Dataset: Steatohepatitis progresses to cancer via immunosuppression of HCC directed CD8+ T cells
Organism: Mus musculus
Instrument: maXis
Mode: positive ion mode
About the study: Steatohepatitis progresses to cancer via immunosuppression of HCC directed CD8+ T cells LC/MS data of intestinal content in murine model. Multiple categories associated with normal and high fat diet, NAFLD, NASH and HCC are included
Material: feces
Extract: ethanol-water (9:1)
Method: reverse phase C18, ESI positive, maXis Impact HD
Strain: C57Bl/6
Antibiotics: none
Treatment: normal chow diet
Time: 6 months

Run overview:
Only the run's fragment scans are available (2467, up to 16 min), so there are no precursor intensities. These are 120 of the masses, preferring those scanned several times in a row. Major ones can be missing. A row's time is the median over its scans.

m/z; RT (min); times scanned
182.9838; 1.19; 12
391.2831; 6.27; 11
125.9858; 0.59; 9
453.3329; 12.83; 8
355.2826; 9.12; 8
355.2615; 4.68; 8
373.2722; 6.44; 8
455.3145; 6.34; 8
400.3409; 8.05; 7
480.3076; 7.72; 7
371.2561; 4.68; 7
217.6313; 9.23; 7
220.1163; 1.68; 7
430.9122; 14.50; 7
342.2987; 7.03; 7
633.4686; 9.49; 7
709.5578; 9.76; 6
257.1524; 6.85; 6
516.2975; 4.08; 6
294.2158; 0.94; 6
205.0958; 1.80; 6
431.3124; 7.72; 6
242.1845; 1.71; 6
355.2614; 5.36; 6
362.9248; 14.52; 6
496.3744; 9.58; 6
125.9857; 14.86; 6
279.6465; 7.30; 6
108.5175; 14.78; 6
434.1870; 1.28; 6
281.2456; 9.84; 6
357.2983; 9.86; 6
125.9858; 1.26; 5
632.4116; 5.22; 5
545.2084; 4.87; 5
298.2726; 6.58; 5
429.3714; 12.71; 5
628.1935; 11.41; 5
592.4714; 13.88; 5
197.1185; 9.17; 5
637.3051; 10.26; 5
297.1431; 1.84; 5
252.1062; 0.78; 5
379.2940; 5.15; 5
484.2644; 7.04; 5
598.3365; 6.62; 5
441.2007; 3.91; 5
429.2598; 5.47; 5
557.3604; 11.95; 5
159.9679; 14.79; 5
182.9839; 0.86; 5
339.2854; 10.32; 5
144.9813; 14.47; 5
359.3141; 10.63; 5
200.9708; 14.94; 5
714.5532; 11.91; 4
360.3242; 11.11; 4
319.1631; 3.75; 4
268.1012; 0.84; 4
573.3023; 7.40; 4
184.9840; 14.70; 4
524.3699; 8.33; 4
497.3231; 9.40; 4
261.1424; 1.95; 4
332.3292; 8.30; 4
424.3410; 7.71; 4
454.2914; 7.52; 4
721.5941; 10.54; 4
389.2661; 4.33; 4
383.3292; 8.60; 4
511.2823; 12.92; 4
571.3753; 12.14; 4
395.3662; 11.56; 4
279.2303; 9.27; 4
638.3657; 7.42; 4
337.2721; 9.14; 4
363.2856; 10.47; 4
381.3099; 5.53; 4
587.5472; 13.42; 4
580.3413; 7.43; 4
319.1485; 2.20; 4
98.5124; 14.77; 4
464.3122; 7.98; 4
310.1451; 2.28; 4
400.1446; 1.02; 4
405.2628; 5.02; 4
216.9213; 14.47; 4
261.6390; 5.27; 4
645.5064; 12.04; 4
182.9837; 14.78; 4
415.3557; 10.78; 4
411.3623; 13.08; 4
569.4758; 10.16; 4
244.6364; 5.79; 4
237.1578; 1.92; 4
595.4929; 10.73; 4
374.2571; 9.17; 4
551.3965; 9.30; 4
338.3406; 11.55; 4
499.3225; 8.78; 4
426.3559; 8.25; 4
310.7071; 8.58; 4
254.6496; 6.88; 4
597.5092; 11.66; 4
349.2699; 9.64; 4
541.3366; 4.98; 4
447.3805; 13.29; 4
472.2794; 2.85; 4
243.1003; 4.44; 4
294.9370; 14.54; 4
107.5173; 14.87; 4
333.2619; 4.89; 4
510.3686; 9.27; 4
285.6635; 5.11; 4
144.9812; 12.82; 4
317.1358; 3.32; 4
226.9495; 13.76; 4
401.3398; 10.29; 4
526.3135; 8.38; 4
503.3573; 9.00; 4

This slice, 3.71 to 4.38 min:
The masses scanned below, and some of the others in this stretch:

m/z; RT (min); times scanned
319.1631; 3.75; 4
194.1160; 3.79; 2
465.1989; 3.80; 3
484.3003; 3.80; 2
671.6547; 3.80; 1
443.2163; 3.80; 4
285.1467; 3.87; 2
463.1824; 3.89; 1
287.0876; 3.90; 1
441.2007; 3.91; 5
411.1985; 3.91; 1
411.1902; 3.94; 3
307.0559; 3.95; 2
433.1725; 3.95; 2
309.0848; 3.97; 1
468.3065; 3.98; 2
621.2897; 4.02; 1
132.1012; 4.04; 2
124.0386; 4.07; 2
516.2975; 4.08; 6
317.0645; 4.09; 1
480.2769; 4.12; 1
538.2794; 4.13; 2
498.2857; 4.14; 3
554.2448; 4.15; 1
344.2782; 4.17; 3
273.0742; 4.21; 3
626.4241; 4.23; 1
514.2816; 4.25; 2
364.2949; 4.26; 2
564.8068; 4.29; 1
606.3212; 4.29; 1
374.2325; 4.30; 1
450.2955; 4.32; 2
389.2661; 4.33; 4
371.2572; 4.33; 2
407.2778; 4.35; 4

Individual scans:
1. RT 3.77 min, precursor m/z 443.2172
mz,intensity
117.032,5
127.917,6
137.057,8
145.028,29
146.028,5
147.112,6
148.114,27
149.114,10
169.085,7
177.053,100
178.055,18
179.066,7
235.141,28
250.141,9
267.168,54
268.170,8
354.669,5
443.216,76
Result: Assigned ions: 267.168 C14H23N2O3+, 250.141 C14H20NO3+, 177.053 C10H9O3+, 145.028 C9H5O2+. Ion formula C24H31N2O6+; adduct and structure open. (p = 0.99) Class: Cinnamic acids and derivatives.

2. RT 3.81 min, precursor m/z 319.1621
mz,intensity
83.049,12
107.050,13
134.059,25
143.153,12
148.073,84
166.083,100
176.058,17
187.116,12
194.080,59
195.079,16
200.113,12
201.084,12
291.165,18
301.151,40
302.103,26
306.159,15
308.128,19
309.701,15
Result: Losses from the precursor: H2O to 301.151, CO to 291.165. Ion C17H23N2O4+, likely [M+H]+ of C17H22N2O4; structure open. A better scan would help confirm this. (p = 0.74).
Ranked candidates for C17H22N2O4 [M+H]+:
0.17 CCc1c(Cc2[nH]c(C(=O)O)c(C)c2CC)[nH]c(C(=O)O)c1C
0.83 none of these

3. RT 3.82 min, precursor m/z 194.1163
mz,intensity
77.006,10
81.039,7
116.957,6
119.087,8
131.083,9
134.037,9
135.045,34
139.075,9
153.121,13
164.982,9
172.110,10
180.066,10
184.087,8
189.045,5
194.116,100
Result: Losses from the precursor: C3H9N to 135.045. Best ion formula, uncertain: C11H16NO2+.

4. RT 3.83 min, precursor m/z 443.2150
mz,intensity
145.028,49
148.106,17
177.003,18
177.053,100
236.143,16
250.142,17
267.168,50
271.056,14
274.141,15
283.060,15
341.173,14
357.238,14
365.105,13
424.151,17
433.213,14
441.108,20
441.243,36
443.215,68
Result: Best ion formula, uncertain: C24H31N2O6+. (p = 0.60)

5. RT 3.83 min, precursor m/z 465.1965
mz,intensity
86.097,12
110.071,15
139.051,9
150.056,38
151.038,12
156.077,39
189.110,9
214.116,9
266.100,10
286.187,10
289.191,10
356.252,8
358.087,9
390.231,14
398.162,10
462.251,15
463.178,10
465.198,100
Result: Ion C24H30N2NaO6+, likely [M+Na]+ of C24H30N2O6; structure open. This ion alone may not settle the call. (p = 0.75)

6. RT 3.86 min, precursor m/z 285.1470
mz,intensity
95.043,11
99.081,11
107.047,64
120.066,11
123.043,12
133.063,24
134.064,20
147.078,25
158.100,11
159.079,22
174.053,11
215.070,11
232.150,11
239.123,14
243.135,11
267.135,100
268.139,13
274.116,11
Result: Ion formula C18H21O3+; adduct and structure open. (p = 0.98)

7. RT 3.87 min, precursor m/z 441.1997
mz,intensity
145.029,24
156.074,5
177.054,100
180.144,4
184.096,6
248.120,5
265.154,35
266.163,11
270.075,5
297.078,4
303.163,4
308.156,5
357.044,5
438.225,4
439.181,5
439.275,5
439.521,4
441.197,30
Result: Level 3: C24H28N2O6 | [M+H]+ | Diferuloyl putrescine or isomer | COc1cc(C=CC(=O)NCCCCNC(=O)C=Cc2ccc(O)c(OC)c2)ccc1O. Belongs to Benzenoids > Phenols.

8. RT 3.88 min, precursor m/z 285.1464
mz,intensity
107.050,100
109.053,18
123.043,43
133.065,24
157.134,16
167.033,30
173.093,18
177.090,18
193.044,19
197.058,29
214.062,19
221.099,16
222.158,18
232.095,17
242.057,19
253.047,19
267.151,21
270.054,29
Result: Ion formula C18H21O3+; adduct and structure open. A better scan would help confirm this.

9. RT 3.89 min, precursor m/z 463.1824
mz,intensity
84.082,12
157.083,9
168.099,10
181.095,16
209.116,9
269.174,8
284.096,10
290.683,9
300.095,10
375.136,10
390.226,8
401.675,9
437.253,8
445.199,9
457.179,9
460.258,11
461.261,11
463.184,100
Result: Comes out with scan 7, and together they fit one molecule, C24H28N2O6, as [M+H]+ there and [M+Na]+ here. Tentatively Diferuloyl putrescine, COc1cc(C=CC(=O)NCCCCNC(=O)C=Cc2ccc(O)c(OC)c2)ccc1O or a related isomer (C24H28N2O6, [M+Na]+). This ion alone may not settle the call. (p = 0.69)

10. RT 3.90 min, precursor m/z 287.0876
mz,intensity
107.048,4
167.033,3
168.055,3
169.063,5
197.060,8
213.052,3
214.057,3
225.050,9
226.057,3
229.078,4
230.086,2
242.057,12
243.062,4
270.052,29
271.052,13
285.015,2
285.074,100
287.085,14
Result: Assigned ions: 197.060 C13H9O2+, 169.063 C12H9O+. Ion C16H15O5+, likely [M+H]+ of C16H14O5; structure open.

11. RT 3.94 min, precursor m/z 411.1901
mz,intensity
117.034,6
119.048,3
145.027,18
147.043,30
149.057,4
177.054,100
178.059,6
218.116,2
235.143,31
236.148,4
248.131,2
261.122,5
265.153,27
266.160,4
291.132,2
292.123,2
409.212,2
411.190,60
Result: Likely COc1cc(C=CC(=O)NCCCCNC(=O)C=Cc2ccc(O)cc2)ccc1O (C23H26N2O5, [M+H]+). (p = 0.72).
Ranked candidates for C23H26N2O5 [M+H]+:
0.72 COc1cc(C=CC(=O)NCCCCNC(=O)C=Cc2ccc(O)cc2)ccc1O
0.04 Coumaroyl feruloylputrescine, COc1cc(C=CC(=O)N(CCCCN)C(=O)C=Cc2ccc(O)cc2)ccc1O
0.24 none of these

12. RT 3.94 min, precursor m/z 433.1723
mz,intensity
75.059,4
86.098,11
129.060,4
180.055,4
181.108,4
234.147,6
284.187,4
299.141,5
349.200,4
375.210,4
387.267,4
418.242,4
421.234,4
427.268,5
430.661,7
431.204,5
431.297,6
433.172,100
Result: Appears at about the same time as scan 11, and together they fit one molecule, C23H26N2O5, as [M+H]+ there and [M+Na]+ here. The ion is then C23H26N2NaO5+.

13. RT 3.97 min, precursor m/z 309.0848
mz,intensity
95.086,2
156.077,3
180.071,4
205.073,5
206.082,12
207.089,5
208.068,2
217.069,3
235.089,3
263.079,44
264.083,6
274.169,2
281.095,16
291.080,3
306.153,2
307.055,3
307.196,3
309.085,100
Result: Losses from the precursor: CH2O2 to 263.079. Ion C17H13N2O4+, likely [M+H]+ of C17H12N2O4; structure open. A better scan would help confirm this. (p = 0.82).
Ranked candidates for C17H12N2O4 [M+H]+:
0.39 Flazin, O=C(O)c1cc2c([nH]c3ccccc32)c(-c2ccc(CO)o2)n1
0.03 Chaetominedione, O=c1[nH]c(O)c2cc3ccccc3nc2c1-c1ccc(CO)o1
0.58 none of these

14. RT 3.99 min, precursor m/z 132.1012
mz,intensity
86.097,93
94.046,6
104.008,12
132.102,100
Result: Ion C6H14NO2+, likely [M+H]+ of C6H13NO2; structure open. (p = 0.94)

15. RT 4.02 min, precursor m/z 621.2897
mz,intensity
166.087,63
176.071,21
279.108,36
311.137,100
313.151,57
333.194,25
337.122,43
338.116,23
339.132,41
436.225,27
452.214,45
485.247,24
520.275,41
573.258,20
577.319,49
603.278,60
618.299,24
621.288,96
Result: Losses from the precursor: H2O to 603.278. Ion C33H41N4O8+, likely [M+H]+ of C33H40N4O8; structure open. (p = 0.87) Class: Tetrapyrroles and derivatives. A better scan would help confirm this.

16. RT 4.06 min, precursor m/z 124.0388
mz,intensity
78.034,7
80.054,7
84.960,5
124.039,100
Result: Losses from the precursor: CH2O2 to 78.034. Best ion formula, uncertain: C6H6NO2+. A better scan would help confirm this.

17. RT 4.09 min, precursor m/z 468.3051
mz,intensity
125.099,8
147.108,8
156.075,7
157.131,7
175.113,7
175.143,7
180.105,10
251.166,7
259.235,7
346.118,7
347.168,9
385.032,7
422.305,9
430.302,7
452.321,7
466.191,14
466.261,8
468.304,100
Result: Best ion formula, uncertain: C24H42N3O6+. A better scan would help confirm this.

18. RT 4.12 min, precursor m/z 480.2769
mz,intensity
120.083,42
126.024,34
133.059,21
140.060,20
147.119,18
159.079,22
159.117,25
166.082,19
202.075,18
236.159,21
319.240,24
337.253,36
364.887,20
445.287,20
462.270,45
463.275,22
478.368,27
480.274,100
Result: Losses from the precursor: H2O to 462.270. Ion formula C26H42NO5S+; adduct and structure open. (p = 0.91) Class: Steroids and steroid derivatives. A better scan would help confirm this.

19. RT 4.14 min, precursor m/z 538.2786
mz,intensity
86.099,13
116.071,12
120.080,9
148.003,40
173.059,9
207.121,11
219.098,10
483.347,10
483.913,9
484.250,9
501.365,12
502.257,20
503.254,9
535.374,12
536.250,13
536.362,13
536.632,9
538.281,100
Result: Losses from the precursor: 2 H2O to 502.257, 3 H2O to 484.250. Best ion formula, uncertain: C26H45NNaO7S+.

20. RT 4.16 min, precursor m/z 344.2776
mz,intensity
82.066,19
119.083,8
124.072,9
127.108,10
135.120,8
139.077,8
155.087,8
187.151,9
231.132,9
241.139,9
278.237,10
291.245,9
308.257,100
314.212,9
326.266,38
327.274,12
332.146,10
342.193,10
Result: Losses from the precursor: H2O to 326.266, 2 H2O to 308.257. Best ion formula, uncertain: C19H38NO4+. (p = 0.89)

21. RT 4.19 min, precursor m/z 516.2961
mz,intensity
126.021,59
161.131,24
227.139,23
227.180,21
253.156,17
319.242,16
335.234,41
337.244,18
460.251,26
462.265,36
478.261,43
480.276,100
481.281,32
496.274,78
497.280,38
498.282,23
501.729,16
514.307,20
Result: Losses from the precursor: H2O to 498.282, 2 H2O to 480.276, 3 H2O to 462.265. [M+H]+ of C26H45NO7S; probably taurohyocholic acid, CC(CCC(=O)NCCS(=O)(=O)O)C1CCC2C3C(O)C(O)C4CC(O)CCC4(C)C3CCC12C or a near isomer. (p = 0.74). Class: Steroids and steroid derivatives.
Ranked candidates for C26H45NO7S [M+H]+:
0.24 taurohyocholic acid, CC(CCC(=O)NCCS(=O)(=O)O)C1CCC2C3C(O)C(O)C4CC(O)CCC4(C)C3CCC12C
0.05 CC(CCC(=O)NCCS(=O)(=O)O)C1CCC2C3CC(O)C4CC(O)CCC4(C)C3CC(O)C12C
0.03 CC(CCC(=O)NCCS(=O)(=O)O)C1CCC2C3(O)CCC4CC(O)CCC4(C)C3CC(O)C12C
0.68 none of these

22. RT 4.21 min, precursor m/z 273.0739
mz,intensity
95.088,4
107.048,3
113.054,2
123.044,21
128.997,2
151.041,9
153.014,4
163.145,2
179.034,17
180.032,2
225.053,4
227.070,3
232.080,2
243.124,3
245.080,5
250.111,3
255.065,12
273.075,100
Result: Losses from the precursor: H2O to 255.065, CO to 245.080, CH2O2 to 227.070. Peaks explained: 179.034 C9H7O4+, 123.044 C7H7O2+. Ion C15H13O5+, likely [M+H]+ of C15H12O5; structure open. (p = 0.80)

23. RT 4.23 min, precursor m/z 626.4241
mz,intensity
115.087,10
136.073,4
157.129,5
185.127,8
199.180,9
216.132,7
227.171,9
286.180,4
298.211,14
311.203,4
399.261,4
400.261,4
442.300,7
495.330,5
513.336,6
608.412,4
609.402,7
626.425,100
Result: Losses from the precursor: NH3 to 609.402, H2O to 608.412. Fragments with one fitting formula: 115.087 C5H11N2O+. Candidate ion formulas, none certain: C35H56N5O5+ 0.34; C40H56N3O3+ 0.17. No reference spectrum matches.

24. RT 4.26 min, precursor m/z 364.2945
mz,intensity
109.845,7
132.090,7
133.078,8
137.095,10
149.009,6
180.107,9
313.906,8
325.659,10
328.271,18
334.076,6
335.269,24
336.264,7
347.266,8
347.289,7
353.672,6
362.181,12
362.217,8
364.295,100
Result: Losses from the precursor: NH3 to 347.266, C2H4 to 336.264, 2 H2O to 328.271. No formula scored well. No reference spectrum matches.

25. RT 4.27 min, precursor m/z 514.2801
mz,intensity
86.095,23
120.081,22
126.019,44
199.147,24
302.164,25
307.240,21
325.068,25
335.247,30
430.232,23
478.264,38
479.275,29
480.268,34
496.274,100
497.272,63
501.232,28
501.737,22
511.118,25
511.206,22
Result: Ion C26H44NO7S+, likely [M+H]+ of C26H43NO7S; structure open. (p = 0.80). Class: Steroids and steroid derivatives. A better scan would help confirm this.
Ranked candidates for C26H43NO7S [M+H]+:
0.10 CC(CCC(=O)NCCS(=O)(=O)O)C1CCC2C3C(=O)C(O)C4CC(O)CCC4(C)C3CCC12C (in silico)
0.08 7-oxo-taurodeoxycholate, CC(CCC(=O)NCCS(=O)(=O)O)C1CCC2C3C(=O)CC4CC(O)CCC4(C)C3CC(O)C12C
0.82 none of these

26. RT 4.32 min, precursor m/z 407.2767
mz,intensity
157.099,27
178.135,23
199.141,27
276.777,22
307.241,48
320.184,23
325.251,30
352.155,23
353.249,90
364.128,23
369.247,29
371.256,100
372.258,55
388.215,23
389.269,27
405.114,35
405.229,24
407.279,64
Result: Losses from the precursor: H2O to 389.269, 2 H2O to 371.256. Ion formula C24H39O5+; adduct and structure open. Some main peaks are unassigned, so the spectrum may be mixed.

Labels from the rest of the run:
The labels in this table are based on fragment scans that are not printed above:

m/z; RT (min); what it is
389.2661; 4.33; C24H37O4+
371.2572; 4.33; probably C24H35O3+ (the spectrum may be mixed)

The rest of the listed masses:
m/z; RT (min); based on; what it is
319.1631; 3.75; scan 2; probably C17H22N2O4 [M+H]+
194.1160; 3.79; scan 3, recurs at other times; tentatively C11H16NO2+ (perhaps background, or a peak's tail)
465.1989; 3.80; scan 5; probably C24H30N2O6 [M+Na]+
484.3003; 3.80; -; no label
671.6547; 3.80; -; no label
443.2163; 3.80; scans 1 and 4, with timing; probably [M+H]+ of the molecule that gives 465.1989 (C24H30N2O6)
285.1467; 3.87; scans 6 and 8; C18H21O3+
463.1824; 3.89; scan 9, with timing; probably [M+Na]+ of the molecule that gives 441.2007 (tentatively Diferuloyl putrescine or an isomer)
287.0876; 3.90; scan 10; probably C16H14O5 [M+H]+
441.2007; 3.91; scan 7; tentatively Diferuloyl putrescine or an isomer, C24H28N2O6 [M+H]+
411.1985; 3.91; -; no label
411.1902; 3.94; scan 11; likely COc1cc(C=CC(=O)NCCCCNC(=O)C=Cc2ccc(O)cc2)ccc1O, C23H26N2O5 [M+H]+
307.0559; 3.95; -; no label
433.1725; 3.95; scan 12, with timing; probably [M+Na]+ of the molecule that gives 411.1902 (C23H26N2O5)
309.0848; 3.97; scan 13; probably C17H12N2O4 [M+H]+
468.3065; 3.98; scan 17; tentatively C24H42N3O6+
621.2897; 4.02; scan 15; probably C33H40N4O8 [M+H]+
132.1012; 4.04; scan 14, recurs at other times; probably C6H13NO2 [M+H]+ (perhaps background, or a peak's tail)
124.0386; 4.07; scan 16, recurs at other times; tentatively C6H6NO2+ (perhaps background, or a peak's tail)
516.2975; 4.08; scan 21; likely taurohyocholic acid or an isomer, C26H45NO7S [M+H]+
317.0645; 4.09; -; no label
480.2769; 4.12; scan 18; probably C26H42NO5S+
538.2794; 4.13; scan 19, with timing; probably [M+Na]+ of the molecule that gives 516.2975 (likely taurohyocholic acid or an isomer)
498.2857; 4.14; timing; probably [M+H-H2O]+ of the molecule that gives 516.2975 (likely taurohyocholic acid or an isomer)
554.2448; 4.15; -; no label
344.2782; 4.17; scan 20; tentatively C19H38NO4+
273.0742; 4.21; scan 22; probably C15H12O5 [M+H]+
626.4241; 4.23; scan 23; no label
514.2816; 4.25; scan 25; probably C26H43NO7S [M+H]+
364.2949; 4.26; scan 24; no label
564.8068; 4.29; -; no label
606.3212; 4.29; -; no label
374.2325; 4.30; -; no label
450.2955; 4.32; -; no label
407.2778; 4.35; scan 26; probably C24H39O5+ (the spectrum may be mixed)

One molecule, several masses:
- At 3.80 min, 2 masses probably come from one molecule, C24H30N2O6: 465.1989 [M+Na]+ and 443.2163 [M+H]+.
- At 3.91 min, 2 masses probably come from one molecule, tentatively Diferuloyl putrescine or an isomer (C24H28N2O6): 441.2007 [M+H]+ and 463.1824 [M+Na]+.
- At 3.94 min, 2 masses probably come from one molecule, likely COc1cc(C=CC(=O)NCCCCNC(=O)C=Cc2ccc(O)cc2)ccc1O (C23H26N2O5): 411.1902 [M+H]+ and 433.1725 [M+Na]+.
- At 4.08 min, 3 masses probably come from one molecule, likely taurohyocholic acid or an isomer (C26H45NO7S): 516.2975 [M+H]+, 538.2794 [M+Na]+ and 498.2857 [M+H-H2O]+.